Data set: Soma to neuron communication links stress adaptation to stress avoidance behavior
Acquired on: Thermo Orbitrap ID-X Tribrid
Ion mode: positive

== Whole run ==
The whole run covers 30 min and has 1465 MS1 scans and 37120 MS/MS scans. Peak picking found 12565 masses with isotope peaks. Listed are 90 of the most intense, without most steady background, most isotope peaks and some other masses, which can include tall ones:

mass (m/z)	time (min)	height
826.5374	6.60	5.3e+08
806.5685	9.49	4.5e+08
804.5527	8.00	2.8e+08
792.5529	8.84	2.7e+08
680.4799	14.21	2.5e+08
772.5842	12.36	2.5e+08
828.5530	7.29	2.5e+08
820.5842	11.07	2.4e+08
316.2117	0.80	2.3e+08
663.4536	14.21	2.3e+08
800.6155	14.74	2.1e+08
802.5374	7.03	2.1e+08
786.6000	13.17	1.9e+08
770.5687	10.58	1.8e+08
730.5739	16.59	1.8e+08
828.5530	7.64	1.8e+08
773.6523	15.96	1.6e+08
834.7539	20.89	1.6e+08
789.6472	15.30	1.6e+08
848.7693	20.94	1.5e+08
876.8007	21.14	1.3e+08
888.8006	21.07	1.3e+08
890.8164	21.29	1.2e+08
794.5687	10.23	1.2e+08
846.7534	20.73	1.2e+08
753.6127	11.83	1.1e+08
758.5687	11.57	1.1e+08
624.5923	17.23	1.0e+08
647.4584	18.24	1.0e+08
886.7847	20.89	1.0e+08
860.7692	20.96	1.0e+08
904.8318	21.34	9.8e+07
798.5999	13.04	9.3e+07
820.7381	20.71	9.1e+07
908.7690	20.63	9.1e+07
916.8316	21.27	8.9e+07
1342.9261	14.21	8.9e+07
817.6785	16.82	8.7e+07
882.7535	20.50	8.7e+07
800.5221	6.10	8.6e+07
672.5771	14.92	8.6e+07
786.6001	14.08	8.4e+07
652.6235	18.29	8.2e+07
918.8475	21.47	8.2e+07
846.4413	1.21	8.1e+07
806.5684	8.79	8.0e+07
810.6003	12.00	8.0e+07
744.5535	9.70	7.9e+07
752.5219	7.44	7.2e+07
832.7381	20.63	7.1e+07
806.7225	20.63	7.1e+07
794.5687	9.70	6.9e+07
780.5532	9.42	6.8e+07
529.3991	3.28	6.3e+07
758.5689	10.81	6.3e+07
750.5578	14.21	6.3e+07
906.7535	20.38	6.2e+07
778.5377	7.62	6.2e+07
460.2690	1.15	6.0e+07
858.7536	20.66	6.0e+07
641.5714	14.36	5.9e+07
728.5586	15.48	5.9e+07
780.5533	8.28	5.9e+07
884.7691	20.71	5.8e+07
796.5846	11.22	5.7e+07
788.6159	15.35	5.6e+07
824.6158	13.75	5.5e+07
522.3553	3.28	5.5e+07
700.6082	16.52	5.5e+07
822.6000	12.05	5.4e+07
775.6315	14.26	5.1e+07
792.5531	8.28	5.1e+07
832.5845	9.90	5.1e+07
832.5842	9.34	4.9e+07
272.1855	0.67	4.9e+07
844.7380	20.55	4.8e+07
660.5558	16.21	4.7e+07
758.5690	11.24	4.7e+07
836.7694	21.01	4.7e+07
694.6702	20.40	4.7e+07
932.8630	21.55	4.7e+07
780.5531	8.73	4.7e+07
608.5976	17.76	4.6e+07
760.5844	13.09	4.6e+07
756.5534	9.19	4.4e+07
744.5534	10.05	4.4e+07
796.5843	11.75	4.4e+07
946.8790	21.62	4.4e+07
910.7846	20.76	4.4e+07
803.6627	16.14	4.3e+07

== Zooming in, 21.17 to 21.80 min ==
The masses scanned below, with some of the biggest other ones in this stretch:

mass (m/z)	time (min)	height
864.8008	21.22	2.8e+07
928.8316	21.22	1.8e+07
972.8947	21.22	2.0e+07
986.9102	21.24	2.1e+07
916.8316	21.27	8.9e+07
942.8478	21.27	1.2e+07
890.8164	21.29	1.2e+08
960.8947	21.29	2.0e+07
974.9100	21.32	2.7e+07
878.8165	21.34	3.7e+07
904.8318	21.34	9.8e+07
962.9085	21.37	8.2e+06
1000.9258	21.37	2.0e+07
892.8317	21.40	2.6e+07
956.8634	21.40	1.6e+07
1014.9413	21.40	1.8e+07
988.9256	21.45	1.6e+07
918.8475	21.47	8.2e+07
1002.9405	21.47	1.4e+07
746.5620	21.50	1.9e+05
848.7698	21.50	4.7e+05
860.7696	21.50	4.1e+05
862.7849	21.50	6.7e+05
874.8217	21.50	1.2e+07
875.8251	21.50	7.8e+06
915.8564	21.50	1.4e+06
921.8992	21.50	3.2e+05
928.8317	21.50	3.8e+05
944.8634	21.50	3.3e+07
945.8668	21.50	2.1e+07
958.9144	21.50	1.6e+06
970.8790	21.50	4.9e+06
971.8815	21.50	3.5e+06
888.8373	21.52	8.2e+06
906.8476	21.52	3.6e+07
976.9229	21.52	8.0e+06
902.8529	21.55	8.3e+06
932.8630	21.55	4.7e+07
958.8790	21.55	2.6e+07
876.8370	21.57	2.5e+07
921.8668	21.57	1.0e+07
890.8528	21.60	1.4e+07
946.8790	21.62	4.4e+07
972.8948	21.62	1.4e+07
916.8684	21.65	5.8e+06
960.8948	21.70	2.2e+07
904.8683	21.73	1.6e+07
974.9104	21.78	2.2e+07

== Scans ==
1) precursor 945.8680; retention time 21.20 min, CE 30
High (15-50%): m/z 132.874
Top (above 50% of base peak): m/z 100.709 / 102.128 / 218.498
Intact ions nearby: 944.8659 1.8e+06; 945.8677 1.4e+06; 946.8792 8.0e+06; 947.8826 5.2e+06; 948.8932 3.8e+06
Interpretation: The ion is C60H114NO6+. What was isolated is the M+1 isotope of that ion.

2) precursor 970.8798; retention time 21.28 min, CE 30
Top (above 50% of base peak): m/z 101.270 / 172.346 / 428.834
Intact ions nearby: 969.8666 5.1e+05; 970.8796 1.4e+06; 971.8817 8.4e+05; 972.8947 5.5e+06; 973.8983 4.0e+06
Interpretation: Ion formula probably C62H116NO6+. A better scan would help confirm this. Some main peaks are unassigned, so the spectrum may be mixed.

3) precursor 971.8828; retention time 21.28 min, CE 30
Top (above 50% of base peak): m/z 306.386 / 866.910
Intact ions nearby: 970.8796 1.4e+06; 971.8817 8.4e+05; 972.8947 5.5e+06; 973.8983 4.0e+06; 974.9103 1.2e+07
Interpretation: Ion formula probably C62H116NO6+. What was isolated is the M+1 isotope of that ion.

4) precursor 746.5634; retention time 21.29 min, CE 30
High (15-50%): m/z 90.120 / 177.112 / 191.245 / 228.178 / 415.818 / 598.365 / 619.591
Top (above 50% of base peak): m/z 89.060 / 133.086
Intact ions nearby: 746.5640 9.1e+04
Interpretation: Ion formula probably C37H80NO13+. A better scan would help confirm this. Estimated probability 0.70.
Possible structures for C37H76O13 [M+NH4]+ (probability):
- CCCCCCCCCCCCCOCCOCCOCCOCCOCCOCCOCCOCCOCCOCCOCCOCCO: 10%
- something else: 90%
Annotated peaks:
- m/z 177.112 C8H17O4+
- m/z 133.086 C6H13O3+
- m/z 89.060 C4H9O2+

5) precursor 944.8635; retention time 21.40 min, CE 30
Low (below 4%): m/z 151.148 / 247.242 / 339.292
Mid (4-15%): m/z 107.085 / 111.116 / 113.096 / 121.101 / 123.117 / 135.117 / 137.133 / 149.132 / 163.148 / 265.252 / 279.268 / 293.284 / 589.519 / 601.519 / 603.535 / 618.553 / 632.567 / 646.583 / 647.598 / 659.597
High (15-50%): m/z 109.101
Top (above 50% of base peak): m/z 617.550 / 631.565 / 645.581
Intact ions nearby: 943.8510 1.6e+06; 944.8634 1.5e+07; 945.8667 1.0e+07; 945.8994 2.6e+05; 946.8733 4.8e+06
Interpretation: triacylglycerol; TG 57:3; C60H110O6; [M+NH4]+.
Annotated peaks:
- m/z 659.597 C43H79O4+
- m/z 647.598 C42H79O4+
- m/z 645.581 C42H77O4+
- m/z 631.565 C41H75O4+
- m/z 617.550 C40H73O4+
- m/z 603.535 C39H71O4+
- m/z 601.519 C39H69O4+
- m/z 589.519 C38H69O4+
- m/z 293.284 C20H37O+
- m/z 279.268 C19H35O+
- m/z 265.252 C18H33O+
- m/z 163.148 C12H19+
- m/z 149.132 C11H17+
- m/z 137.133 C10H17+
- m/z 135.117 C10H15+
- m/z 123.117 C9H15+
- m/z 121.101 C9H13+
- m/z 113.096 C7H13O+
- m/z 111.116 C8H15+
- m/z 109.101 C8H13+
- m/z 107.085 C8H11+

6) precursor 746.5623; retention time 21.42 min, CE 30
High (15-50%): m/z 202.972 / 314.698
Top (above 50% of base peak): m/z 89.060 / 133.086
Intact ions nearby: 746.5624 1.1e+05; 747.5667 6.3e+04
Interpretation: Tentatively CCCCCCCCCCCCCOCCOCCOCCOCCOCCOCCOCCOCCOCCOCCOCCOCCO or a related isomer (C37H76O13, [M+NH4]+). Estimated probability 0.51.
Possible structures for C37H76O13 [M+NH4]+ (probability):
- CCCCCCCCCCCCCOCCOCCOCCOCCOCCOCCOCCOCCOCCOCCOCCOCCO: 28%
- something else: 72%
Annotated peaks:
- m/z 133.086 C6H13O3+
- m/z 89.060 C4H9O2+

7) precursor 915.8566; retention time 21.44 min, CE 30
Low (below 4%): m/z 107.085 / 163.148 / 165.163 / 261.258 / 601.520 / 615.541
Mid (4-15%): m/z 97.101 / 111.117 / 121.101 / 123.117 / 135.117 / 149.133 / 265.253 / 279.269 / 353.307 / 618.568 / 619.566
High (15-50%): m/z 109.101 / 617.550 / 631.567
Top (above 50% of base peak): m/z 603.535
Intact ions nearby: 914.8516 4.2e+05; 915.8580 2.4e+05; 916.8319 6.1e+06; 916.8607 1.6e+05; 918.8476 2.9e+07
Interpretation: Ion formula probably C59H112NO5+.

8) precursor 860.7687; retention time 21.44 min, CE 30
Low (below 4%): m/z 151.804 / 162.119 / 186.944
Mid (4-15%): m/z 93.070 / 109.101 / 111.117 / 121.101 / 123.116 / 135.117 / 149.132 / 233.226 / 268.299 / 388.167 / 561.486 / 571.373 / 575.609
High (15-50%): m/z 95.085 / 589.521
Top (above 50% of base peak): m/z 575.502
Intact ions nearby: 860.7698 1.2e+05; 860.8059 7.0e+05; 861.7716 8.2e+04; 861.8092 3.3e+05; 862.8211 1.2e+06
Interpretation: Likely formula C54H98O6 ([M+NH4]+, ion C54H102NO6+). Estimated probability 0.92.
Annotated peaks:
- m/z 575.502 C37H67O4+
- m/z 561.486 C36H65O4+
- m/z 268.299 C18H38N+
- m/z 233.226 C17H29+
- m/z 149.132 C11H17+
- m/z 135.117 C10H15+
- m/z 123.116 C9H15+
- m/z 121.101 C9H13+
- m/z 111.117 C8H15+
- m/z 109.101 C8H13+
- m/z 95.085 C7H11+
- m/z 93.070 C7H9+

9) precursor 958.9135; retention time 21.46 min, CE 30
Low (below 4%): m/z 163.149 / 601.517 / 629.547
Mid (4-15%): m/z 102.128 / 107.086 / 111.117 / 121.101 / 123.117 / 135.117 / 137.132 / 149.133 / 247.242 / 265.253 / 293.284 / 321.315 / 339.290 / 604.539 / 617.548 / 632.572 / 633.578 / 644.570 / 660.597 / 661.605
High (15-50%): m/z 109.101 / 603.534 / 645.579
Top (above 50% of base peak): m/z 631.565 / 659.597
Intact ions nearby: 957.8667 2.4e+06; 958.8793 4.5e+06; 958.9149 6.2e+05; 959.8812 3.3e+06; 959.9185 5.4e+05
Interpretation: Small ions: 137.132 C10H17+, 135.117 C10H15+, 121.101 C9H13+, 111.117 C8H15+, 109.101 C8H13+, 107.086 C8H11+, 102.128 C6H16N+. No confident formula. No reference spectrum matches. The spectrum may be mixed.

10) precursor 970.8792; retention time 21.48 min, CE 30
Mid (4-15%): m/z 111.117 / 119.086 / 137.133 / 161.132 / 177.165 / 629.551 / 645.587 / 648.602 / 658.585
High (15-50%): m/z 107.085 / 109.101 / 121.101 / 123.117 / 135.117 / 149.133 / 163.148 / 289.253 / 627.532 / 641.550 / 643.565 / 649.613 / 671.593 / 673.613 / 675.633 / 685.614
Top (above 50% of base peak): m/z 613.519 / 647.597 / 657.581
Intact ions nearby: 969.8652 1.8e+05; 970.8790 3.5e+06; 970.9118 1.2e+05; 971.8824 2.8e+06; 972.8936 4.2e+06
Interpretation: Level 3: TG 59:4 | C62H112O6 | [M+NH4]+.
Annotated peaks:
- m/z 673.613 C44H81O4+
- m/z 657.581 C43H77O4+
- m/z 649.613 C42H81O4+
- m/z 647.597 C42H79O4+
- m/z 643.565 C42H75O4+
- m/z 641.550 C42H73O4+
- m/z 627.532 C41H71O4+
- m/z 613.519 C40H69O4+
- m/z 289.253 C20H33O+
- m/z 163.148 C12H19+
- m/z 161.132 C12H17+
- m/z 149.133 C11H17+
- m/z 137.133 C10H17+
- m/z 135.117 C10H15+
- m/z 123.117 C9H15+
- m/z 121.101 C9H13+
- m/z 119.086 C9H11+
- m/z 111.117 C8H15+
- m/z 109.101 C8H13+
- m/z 107.085 C8H11+

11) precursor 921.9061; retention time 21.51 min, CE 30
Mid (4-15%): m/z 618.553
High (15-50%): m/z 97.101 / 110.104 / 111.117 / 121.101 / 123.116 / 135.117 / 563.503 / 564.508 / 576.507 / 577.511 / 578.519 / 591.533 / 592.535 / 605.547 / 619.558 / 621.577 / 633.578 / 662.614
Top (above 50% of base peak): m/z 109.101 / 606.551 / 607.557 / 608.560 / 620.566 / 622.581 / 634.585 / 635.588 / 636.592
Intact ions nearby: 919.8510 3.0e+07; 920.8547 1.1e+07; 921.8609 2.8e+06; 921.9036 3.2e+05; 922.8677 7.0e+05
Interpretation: Small ions: 135.117 C10H15+, 123.116 C9H15+, 121.101 C9H13+, 111.117 C8H15+, 109.101 C8H13+, 97.101 C7H13+. No confident formula. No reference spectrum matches. The spectrum may be mixed.

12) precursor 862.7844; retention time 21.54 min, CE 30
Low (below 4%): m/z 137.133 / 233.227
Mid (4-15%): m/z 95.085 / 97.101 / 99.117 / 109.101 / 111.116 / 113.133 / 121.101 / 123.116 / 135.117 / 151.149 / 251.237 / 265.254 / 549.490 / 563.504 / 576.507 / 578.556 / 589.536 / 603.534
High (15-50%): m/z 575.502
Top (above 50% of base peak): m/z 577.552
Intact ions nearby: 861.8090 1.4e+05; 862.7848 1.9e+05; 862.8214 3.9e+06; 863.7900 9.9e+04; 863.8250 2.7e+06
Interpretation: Ion formula probably C54H104NO6+. The spectrum may be mixed.

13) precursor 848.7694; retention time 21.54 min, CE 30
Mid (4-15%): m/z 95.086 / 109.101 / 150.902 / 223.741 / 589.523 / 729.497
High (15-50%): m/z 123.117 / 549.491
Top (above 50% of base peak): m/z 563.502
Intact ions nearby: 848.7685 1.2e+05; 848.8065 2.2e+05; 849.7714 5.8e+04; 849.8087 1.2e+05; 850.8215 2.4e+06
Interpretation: Ion formula probably C53H102NO6+. The spectrum may be mixed.
Annotated peaks:
- m/z 563.502 C36H67O4+
- m/z 123.117 C9H15+
- m/z 109.101 C8H13+
- m/z 95.086 C7H11+

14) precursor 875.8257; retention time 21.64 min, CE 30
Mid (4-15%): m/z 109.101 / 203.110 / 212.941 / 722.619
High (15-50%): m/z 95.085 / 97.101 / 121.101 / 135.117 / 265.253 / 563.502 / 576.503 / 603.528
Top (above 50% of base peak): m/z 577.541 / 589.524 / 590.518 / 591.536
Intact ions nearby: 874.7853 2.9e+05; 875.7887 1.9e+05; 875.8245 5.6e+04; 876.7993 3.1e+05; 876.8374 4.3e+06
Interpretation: Small ions: 121.101 C9H13+, 97.101 C7H13+, 95.085 C7H11+. No confident formula. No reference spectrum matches. The spectrum may be mixed.

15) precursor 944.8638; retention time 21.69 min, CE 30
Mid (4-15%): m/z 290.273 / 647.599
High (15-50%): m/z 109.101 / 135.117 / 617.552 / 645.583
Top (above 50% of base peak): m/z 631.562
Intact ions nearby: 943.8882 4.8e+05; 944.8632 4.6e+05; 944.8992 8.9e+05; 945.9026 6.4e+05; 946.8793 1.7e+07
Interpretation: The ion is C60H114NO6+. The spectrum may be mixed.

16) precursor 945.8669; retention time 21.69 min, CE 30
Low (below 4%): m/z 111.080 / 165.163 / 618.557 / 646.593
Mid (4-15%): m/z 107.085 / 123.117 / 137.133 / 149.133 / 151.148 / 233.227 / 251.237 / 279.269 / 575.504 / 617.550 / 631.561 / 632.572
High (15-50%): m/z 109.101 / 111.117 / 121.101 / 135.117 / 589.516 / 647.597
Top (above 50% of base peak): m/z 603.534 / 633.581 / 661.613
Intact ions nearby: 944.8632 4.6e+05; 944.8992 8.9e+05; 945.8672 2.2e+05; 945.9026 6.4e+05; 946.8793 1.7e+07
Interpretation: Ion formula probably C60H114NO6+. The spectrum may be mixed.

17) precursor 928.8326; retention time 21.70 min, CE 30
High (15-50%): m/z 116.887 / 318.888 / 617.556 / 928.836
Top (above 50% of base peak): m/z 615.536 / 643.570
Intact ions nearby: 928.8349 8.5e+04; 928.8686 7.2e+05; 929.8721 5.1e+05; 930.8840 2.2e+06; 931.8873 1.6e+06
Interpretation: The ion is C59H110NO6+. The spectrum may be mixed.

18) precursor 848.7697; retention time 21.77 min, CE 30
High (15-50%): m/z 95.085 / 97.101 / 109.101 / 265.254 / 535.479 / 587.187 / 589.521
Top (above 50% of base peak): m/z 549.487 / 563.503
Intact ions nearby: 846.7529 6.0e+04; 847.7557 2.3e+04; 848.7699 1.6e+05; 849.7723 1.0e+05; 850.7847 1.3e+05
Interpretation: [M+NH4]+ of TG 50:2, C53H98O6 (rule-based lipid annotation).
Annotated peaks:
- m/z 563.503 C36H67O4+
- m/z 549.487 C35H65O4+
- m/z 109.101 C8H13+
- m/z 97.101 C7H13+
- m/z 95.085 C7H11+

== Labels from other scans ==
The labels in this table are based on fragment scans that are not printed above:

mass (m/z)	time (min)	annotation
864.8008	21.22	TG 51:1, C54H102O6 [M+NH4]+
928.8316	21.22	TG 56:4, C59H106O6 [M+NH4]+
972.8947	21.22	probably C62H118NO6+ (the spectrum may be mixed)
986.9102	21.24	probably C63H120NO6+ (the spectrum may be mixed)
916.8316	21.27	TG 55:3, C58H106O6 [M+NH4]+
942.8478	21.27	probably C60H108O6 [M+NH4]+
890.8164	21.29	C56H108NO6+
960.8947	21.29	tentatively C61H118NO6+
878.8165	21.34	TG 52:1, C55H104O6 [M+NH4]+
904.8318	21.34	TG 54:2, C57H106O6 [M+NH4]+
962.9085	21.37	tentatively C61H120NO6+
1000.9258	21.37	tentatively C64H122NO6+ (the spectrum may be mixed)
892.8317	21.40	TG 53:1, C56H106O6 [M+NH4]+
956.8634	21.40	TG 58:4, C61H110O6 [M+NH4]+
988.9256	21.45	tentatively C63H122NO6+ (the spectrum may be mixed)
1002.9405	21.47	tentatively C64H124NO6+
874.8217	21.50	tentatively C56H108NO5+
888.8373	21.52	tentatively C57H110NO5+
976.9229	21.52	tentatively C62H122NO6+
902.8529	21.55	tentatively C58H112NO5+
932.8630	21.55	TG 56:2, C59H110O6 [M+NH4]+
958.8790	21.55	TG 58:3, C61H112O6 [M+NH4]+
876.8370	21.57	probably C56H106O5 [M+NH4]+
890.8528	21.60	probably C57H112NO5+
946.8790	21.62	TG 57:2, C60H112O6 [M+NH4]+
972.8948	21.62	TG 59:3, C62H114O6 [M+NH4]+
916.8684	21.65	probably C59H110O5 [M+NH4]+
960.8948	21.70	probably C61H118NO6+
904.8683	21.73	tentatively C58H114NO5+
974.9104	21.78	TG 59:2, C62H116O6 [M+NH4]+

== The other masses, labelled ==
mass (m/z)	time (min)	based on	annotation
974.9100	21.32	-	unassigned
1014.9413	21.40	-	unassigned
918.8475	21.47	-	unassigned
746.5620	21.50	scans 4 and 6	tentatively CCCCCCCCCCCCCOCCOCCOCCOCCOCCOCCOCCOCCOCCOCCOCCOCCO or an isomer, C37H76O13 [M+NH4]+, usually a lab contaminant
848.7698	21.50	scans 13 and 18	TG 50:2, C53H98O6 [M+NH4]+
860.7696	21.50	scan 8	probably C54H98O6 [M+NH4]+
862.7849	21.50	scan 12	tentatively C54H104NO6+ (the spectrum may be mixed)
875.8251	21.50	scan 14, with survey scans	probably an isotope peak of 874.8217
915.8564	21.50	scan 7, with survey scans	probably an isotope peak of 914.8527
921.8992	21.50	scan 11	unassigned
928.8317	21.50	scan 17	probably C59H110NO6+ (the spectrum may be mixed)
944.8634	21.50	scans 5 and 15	TG 57:3, C60H110O6 [M+NH4]+
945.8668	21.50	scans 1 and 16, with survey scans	probably an isotope peak of 944.8634
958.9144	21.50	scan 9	unassigned
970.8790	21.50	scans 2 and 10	TG 59:4, C62H112O6 [M+NH4]+
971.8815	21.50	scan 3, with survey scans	probably an isotope peak of 970.8790
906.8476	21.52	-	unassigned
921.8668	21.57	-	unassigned